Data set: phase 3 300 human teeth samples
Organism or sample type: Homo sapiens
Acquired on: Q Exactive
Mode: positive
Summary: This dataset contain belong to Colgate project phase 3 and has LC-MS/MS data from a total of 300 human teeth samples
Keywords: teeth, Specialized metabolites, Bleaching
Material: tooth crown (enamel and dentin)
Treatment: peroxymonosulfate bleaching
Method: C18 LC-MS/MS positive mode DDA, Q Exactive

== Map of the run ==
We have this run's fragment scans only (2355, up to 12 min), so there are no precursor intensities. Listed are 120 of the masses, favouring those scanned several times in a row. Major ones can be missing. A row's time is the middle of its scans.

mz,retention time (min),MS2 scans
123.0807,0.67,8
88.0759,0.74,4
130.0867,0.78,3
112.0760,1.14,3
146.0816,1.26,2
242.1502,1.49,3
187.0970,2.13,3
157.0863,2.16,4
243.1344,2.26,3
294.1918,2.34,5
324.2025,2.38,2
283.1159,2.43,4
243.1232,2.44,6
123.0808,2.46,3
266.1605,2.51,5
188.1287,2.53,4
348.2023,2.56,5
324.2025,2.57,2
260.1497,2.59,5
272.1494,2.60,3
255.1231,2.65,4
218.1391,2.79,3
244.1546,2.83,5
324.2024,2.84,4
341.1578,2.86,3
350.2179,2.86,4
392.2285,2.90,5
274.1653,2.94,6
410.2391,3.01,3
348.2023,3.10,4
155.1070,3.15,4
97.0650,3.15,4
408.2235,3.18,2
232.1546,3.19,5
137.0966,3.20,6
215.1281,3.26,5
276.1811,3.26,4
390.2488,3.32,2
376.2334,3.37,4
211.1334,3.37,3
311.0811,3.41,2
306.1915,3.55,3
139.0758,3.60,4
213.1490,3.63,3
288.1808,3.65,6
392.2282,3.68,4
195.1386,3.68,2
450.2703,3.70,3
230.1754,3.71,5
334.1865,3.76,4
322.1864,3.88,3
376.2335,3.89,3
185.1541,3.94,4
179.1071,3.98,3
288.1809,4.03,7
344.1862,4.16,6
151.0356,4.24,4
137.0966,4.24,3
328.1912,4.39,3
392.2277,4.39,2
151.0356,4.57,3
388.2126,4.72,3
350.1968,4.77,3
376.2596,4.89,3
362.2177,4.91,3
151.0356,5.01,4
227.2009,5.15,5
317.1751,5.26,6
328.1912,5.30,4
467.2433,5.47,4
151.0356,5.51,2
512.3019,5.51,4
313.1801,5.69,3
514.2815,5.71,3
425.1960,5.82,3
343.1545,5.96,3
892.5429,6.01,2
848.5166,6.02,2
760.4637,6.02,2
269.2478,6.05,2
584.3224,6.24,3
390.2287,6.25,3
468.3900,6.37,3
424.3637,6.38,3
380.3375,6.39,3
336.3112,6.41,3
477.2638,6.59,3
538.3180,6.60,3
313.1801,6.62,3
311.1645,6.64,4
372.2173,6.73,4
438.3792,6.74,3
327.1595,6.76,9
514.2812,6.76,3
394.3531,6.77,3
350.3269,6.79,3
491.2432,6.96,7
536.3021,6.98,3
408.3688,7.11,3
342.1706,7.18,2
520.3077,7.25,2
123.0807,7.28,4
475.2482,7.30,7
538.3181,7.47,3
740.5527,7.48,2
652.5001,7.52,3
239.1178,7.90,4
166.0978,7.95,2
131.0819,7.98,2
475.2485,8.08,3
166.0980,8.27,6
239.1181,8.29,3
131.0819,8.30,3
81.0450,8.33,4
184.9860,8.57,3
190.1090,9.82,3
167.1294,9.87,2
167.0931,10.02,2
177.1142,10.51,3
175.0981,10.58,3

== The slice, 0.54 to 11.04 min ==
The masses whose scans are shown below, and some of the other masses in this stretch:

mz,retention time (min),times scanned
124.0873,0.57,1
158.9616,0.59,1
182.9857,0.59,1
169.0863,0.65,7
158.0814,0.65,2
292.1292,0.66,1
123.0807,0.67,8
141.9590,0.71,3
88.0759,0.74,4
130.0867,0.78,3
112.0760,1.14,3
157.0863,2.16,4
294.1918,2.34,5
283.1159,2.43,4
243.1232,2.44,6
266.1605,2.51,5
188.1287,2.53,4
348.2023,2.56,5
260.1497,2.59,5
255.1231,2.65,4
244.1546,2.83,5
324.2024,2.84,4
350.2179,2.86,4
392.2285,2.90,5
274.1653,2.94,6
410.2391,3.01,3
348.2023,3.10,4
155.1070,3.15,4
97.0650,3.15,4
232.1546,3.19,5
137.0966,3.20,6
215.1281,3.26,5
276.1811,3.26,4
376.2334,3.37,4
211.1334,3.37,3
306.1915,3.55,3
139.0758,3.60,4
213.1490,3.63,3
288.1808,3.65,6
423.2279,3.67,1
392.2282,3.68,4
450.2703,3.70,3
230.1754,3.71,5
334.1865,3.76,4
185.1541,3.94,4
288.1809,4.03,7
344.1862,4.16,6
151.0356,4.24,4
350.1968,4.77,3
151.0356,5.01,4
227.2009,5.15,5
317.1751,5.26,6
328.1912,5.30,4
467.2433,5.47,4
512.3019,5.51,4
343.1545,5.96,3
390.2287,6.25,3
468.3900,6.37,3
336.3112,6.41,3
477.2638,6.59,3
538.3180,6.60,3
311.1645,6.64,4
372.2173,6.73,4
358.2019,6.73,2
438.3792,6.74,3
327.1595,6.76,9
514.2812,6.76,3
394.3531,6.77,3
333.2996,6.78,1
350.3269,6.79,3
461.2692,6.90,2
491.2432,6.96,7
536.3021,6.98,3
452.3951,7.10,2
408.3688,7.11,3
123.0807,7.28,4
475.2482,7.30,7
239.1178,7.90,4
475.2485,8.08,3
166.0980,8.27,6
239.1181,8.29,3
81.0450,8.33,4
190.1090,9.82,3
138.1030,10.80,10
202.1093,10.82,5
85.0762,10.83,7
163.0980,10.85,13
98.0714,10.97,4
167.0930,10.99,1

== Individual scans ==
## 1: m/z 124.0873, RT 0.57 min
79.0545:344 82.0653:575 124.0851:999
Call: Likely formula C6H9N3 ([M+H]+, ion C6H10N3+). This scan alone may not settle the call. Estimated probability 0.79.
Possible structures for C6H9N3 [M+H]+ (probability):
- 2-amino-4,6-dimethylpyrimidine, Cc1cc(C)nc(N)n1 (0.27)
- 3,6-dimethyl-6H-1,2,4-triazepine, CC1=NN=CC(C)C=N1 (0.04)
- 3a,4,7,7a-tetrahydro-1H-benzotriazole, C1=CCC2NN=NC2C1 (0.03)
- not listed (0.66)

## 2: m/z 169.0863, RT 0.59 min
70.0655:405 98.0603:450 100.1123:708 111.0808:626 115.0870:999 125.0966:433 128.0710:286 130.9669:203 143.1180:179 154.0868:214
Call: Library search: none. No formula scored well. Precursor loses CO2 to 125.0966. Low-mass fragments fit 128.0710 C6H10NO2+, 125.0966 C8H13O+, 115.0870 C5H11N2O+, 111.0808 C7H11O+, 98.0603 C5H8NO+.

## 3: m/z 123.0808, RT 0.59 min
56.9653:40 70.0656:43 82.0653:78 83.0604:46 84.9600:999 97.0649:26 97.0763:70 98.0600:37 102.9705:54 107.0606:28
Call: Tentative composition C8H11O+. May be an in-source fragment. Some main peaks are unassigned, so the spectrum may be mixed.

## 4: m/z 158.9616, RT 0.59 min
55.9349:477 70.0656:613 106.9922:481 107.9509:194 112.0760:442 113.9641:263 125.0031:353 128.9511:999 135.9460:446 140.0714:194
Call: Likely salt cluster ion. Estimated probability 0.80.

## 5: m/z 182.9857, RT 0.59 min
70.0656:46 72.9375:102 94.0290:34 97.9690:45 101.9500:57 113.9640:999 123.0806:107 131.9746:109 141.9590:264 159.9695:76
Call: Probably not a sample metabolite as such: iron adduct ion, FeC5H7N2O2+. Estimated probability 0.70.

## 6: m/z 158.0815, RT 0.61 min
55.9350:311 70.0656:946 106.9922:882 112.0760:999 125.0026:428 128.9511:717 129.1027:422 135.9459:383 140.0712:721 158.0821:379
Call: Likely formula C7H11NO3 ([M+H]+, ion C7H12NO3+).

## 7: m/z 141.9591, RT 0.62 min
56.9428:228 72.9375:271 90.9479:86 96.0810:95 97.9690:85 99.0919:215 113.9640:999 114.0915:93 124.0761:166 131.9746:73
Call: Probably not a sample metabolite as such: iron adduct ion, FeC3H4NO2+. Estimated probability 0.97.

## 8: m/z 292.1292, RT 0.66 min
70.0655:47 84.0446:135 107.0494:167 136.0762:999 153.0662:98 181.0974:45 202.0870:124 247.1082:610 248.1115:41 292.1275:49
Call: Tentative composition C14H18N3O4+. Estimated probability 0.76.

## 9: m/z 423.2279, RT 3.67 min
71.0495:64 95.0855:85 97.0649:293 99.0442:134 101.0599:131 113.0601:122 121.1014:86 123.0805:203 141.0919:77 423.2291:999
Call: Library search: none. Ranked ion formulas (unconfirmed): C25H31N2O4+, score 0.49; C17H35N4O6S+, score 0.09. Low-mass fragments fit 121.1014 C9H13+, 113.0601 C6H9O2+, 101.0599 C5H9O2+, 99.0442 C5H7O2+, 97.0649 C6H9O+.

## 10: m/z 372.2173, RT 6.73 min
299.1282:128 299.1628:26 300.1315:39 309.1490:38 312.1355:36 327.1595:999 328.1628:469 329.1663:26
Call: Tentative composition C22H30NO4+. Estimated probability 0.69.

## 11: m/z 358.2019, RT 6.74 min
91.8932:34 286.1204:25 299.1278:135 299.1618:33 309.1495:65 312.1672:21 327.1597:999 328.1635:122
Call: Tentative composition C21H28NO4+. Estimated probability 0.62.

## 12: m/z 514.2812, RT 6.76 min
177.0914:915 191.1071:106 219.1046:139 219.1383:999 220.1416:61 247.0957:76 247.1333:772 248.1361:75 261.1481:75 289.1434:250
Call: Tentative composition C29H40NO7+. Estimated probability 0.60.
Possible structures for C29H36O7 [M+NH4]+ (probability):
- CCCc1c(OCCCOc2ccc(C(C)=O)c(O)c2CC2CC2)ccc2c1OC(C(=O)OC)CC2 (0.04)
- C=CCc1c(OCCCOc2ccc3c(c2CCC)OC(C(=O)OC)CC3)ccc(C(C)=O)c1OC (0.04)
- CCCc1c(OCCCOc2ccc(C(C)=O)c(OC)c2CC2CC2)ccc2c1OC(C(=O)O)CC2 (0.03)
- not listed (0.89)

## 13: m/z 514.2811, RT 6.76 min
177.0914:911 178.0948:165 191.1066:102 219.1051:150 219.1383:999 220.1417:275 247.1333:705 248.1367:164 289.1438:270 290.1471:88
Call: Likely C=C(C)C(=O)OCCOCCOc1ccc(C(C)(C)c2ccc(OCCOC(=O)C(=C)C)cc2)cc1 or a close isomer (C29H36O7, [M+NH4]+). This scan alone may not settle the call. Estimated probability 0.82.
Possible structures for C29H36O7 [M+NH4]+ (probability):
- C=C(C)C(=O)OCCOCCOc1ccc(C(C)(C)c2ccc(OCCOC(=O)C(=C)C)cc2)cc1 (0.36)
- not listed (0.64)

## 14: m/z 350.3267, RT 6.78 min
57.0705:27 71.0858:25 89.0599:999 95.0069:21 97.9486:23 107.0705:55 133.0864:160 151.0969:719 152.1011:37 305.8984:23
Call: Tentatively 2-[2-(2-tridecoxyethoxy)ethoxy]ethanol, CCCCCCCCCCCCCOCCOCCOCCO or a related isomer (C19H40O4, [M+NH4]+). Estimated probability 0.50.

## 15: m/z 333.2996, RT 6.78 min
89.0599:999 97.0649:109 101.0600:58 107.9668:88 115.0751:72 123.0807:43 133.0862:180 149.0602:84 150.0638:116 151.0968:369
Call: Elutes with scan 14, and the two masses fit one molecule, C19H40O4, as [M+NH4]+ there and [M+H]+ here. Tentatively 2-[2-(2-tridecoxyethoxy)ethoxy]ethanol, CCCCCCCCCCCCCOCCOCCOCCO or a related isomer (C19H40O4, [M+H]+). Estimated probability 0.66. Likely class: Organooxygen compounds.

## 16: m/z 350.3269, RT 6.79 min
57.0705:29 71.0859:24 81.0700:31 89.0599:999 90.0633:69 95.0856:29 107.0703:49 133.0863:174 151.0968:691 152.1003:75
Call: Tentatively 2-[2-(2-tridecoxyethoxy)ethoxy]ethanol, CCCCCCCCCCCCCOCCOCCOCCO or a related isomer (C19H40O4, [M+NH4]+). Estimated probability 0.50.

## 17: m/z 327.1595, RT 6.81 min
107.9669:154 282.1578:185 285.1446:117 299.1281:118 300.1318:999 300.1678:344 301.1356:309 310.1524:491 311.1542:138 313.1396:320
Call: Likely metal adduct ion. Estimated probability 0.55.

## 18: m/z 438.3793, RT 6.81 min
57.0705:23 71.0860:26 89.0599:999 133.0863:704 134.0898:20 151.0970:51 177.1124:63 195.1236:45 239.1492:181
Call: Likely formula C23H48O6 ([M+NH4]+, ion C23H52NO6+). Estimated probability 0.90.
Possible structures for C23H48O6 [M+NH4]+ (probability):
- 2-[2-[2-[2-(2-tridecoxyethoxy)ethoxy]ethoxy]ethoxy]ethanol, CCCCCCCCCCCCCOCCOCCOCCOCCOCCO (0.13)
- CCCCCCCCCCCC(C)OCCOCCOCCOCCOCCO (in silico) (0.08)
- CCCCCCCC(CCCCC)OCCOCCOCCOCCOCCO (0.03)
- not listed (0.76)

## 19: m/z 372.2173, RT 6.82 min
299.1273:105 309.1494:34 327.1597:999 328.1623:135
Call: Tentative composition C22H30NO4+. Estimated probability 0.69.

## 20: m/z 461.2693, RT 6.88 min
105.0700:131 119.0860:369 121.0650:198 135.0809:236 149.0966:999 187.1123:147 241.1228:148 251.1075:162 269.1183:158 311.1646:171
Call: Tentative composition C30H37O4+. Estimated probability 0.64.

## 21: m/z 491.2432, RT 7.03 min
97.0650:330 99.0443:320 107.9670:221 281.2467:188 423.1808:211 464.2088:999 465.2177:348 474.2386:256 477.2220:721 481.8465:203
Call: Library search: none. No formula scored well. Precursor loses C5H8 to 423.1808. Low-mass fragments fit 99.0443 C5H7O2+, 97.0650 C6H9O+.

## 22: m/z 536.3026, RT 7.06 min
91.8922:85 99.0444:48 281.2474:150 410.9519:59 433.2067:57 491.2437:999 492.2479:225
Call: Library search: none. Ranked ion formulas (unconfirmed): C32H42NO6+, score 0.13.

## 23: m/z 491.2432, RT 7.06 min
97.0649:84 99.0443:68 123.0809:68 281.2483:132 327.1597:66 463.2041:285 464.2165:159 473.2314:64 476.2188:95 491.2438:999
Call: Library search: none. No formula scored well. Low-mass fragments fit 99.0443 C5H7O2+, 97.0649 C6H9O+.

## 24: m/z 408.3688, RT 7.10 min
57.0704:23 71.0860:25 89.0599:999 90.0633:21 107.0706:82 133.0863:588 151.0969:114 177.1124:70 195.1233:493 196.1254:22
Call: Fragment formulas: 195.1233 C8H19O5+, 151.0969 C6H15O4+. Tentatively 2-[2-[2-(2-tetradecoxyethoxy)ethoxy]ethoxy]ethanol, CCCCCCCCCCCCCCOCCOCCOCCOCCO or a related isomer (C22H46O5, [M+NH4]+). Estimated probability 0.65.

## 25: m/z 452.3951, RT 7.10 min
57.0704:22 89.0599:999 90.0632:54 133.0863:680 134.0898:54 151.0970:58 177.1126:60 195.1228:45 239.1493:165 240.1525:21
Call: Fragment formulas: 239.1493 C10H23O6+, 195.1228 C8H19O5+, 151.0970 C6H15O4+. Likely CCCCCCCCCCCCCCOCCOCCOCCOCCOCCO or a close isomer (C24H50O6, [M+NH4]+). Estimated probability 0.74.

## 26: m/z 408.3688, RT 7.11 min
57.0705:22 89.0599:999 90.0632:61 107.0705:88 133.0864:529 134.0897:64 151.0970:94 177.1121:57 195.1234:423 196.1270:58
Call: Tentatively 2-[2-[2-(2-tetradecoxyethoxy)ethoxy]ethoxy]ethanol, CCCCCCCCCCCCCCOCCOCCOCCOCCO or a related isomer (C22H46O5, [M+NH4]+). Estimated probability 0.65.

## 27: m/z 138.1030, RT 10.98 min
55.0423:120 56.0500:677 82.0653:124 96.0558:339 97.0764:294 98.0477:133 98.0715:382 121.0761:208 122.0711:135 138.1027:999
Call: Ion formula C7H12N3+; adduct and structure open. Estimated probability 0.99.

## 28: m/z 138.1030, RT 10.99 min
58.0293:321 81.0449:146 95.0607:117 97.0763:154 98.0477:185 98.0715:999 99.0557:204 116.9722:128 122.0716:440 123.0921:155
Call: Assigned ions: 122.0716 C6H8N3+, 98.0715 C4H8N3+, 97.0763 C5H9N2+, 95.0607 C5H7N2+, 81.0449 C4H5N2+. Ion formula C7H12N3+; adduct and structure open. Estimated probability 0.99.

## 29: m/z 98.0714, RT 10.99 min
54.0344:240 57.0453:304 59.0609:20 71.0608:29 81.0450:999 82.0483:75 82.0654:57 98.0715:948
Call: Ion formula C4H8N3+; adduct and structure open. Estimated probability 1.00.

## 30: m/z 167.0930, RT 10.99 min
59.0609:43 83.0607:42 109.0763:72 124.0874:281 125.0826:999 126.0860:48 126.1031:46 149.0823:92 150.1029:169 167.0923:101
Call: Ion formula C7H11N4O+; adduct and structure open. Estimated probability 0.98.

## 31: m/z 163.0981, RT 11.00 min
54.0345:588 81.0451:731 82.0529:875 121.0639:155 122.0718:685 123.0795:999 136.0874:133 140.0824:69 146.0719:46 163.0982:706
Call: Fragments: 122.0718 C6H8N3+, 81.0451 C4H5N2+, 54.0345 C3H4N+. Ion formula C8H11N4+; adduct and structure open. Estimated probability 1.00.

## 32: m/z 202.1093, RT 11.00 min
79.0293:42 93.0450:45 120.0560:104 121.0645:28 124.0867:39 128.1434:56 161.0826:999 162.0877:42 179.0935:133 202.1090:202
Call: Fragment formulas: 161.0826 C8H9N4+, 120.0560 C6H6N3+, 93.0450 C5H5N2+. Ion formula C10H12N5+; adduct and structure open. Estimated probability 0.99.

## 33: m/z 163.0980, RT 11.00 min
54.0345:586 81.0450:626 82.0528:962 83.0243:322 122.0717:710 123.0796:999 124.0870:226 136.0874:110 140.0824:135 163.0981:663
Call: Ion formula C8H11N4+; adduct and structure open. Estimated probability 1.00.

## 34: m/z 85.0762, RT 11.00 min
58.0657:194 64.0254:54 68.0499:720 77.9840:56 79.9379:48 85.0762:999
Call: Ion formula C4H9N2+; adduct and structure open. Estimated probability 1.00.

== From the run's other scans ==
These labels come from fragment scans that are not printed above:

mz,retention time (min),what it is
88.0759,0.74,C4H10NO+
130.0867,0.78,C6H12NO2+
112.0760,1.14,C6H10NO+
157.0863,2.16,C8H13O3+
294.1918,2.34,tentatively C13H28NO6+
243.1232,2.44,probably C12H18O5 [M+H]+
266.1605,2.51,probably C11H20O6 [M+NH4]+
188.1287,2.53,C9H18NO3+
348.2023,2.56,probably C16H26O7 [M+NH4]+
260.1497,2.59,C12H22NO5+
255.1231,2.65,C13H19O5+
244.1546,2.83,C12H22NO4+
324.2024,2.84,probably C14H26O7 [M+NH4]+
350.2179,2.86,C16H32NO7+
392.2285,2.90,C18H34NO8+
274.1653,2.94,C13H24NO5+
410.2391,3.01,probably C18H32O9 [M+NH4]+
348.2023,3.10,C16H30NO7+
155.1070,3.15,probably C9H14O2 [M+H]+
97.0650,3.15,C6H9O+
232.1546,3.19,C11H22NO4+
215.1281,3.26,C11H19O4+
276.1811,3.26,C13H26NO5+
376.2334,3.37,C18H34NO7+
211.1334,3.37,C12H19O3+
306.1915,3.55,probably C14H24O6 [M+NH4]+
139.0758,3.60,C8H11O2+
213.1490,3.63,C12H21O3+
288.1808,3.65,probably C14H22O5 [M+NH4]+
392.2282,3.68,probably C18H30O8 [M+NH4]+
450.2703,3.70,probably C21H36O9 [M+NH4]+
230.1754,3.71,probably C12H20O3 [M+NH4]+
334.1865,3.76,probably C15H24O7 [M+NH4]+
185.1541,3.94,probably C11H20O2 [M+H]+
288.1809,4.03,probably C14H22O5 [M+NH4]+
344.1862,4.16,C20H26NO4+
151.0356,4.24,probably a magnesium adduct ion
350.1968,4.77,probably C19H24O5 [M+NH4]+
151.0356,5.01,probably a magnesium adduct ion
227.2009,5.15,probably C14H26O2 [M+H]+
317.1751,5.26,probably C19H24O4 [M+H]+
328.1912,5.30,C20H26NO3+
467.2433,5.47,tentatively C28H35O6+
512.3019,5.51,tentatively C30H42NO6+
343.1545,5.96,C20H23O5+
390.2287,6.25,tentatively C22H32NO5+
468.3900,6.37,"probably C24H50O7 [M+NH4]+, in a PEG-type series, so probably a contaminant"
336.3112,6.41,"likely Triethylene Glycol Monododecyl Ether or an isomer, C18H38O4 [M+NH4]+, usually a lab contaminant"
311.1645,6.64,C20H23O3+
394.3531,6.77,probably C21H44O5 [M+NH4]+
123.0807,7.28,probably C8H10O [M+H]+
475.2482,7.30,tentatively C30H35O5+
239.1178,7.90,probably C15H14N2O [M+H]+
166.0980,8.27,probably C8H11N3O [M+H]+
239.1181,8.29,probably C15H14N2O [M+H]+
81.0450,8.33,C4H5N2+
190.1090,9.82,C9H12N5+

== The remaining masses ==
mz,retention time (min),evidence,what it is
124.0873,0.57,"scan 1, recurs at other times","probably C6H9N3 [M+H]+ (perhaps background, or a peak's tail)"
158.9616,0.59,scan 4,probably a salt cluster ion
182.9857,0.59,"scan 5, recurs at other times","probably an iron adduct ion (perhaps background, or a peak's tail)"
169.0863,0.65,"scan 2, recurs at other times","unlabelled (perhaps background, or a peak's tail)"
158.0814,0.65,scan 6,probably C7H11NO3 [M+H]+
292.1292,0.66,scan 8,tentatively C14H18N3O4+
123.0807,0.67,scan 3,tentatively C8H11O+ (the spectrum may be mixed)
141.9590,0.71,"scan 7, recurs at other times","probably an iron adduct ion (perhaps background, or a peak's tail)"
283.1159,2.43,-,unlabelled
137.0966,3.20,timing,probably [M+H-H2O]+ of the molecule that gives 155.1070 (C9H14O2)
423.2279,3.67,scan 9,unlabelled
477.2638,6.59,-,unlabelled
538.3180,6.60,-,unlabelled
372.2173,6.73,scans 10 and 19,tentatively C22H30NO4+
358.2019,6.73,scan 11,tentatively C21H28NO4+
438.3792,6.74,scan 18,probably C23H48O6 [M+NH4]+
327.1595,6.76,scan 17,probably a metal adduct ion
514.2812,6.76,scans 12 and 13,"likely C=C(C)C(=O)OCCOCCOc1ccc(C(C)(C)c2ccc(OCCOC(=O)C(=C)C)cc2)cc1 or an isomer, C29H36O7 [M+NH4]+, usually a lab contaminant"
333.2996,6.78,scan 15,"tentatively 2-[2-(2-tridecoxyethoxy)ethoxy]ethanol or an isomer, C19H40O4 [M+H]+, usually a lab contaminant"
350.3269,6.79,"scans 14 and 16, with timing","probably [M+NH4]+ of the molecule that gives 333.2996 (tentatively 2-[2-(2-tridecoxyethoxy)ethoxy]ethanol or an isomer), usually a lab contaminant"
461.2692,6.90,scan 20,tentatively C30H37O4+
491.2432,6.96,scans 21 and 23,unlabelled
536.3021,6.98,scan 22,unlabelled
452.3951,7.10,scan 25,"likely CCCCCCCCCCCCCCOCCOCCOCCOCCOCCO or an isomer, C24H50O6 [M+NH4]+, usually a lab contaminant"
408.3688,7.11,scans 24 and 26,"tentatively 2-[2-[2-(2-tetradecoxyethoxy)ethoxy]ethoxy]ethanol or an isomer, C22H46O5 [M+NH4]+, usually a lab contaminant"
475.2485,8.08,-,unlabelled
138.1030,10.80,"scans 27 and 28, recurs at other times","C7H12N3+ (perhaps background, or a peak's tail)"
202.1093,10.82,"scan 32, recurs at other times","C10H12N5+ (perhaps background, or a peak's tail)"
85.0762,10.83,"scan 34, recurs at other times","C4H9N2+ (perhaps background, or a peak's tail)"
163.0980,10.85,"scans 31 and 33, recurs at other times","C8H11N4+ (perhaps background, or a peak's tail)"
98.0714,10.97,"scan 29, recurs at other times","C4H8N3+ (perhaps background, or a peak's tail)"
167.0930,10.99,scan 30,C7H11N4O+

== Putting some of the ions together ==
- At 3.15 min, 2 masses probably come from one molecule, C9H14O2: 155.1070 [M+H]+ and 137.0966 [M+H-H2O]+.
- At 6.78 min, 2 masses probably come from one molecule, tentatively 2-[2-(2-tridecoxyethoxy)ethoxy]ethanol or an isomer (C19H40O4), usually a lab contaminant: 333.2996 [M+H]+ and 350.3269 [M+NH4]+.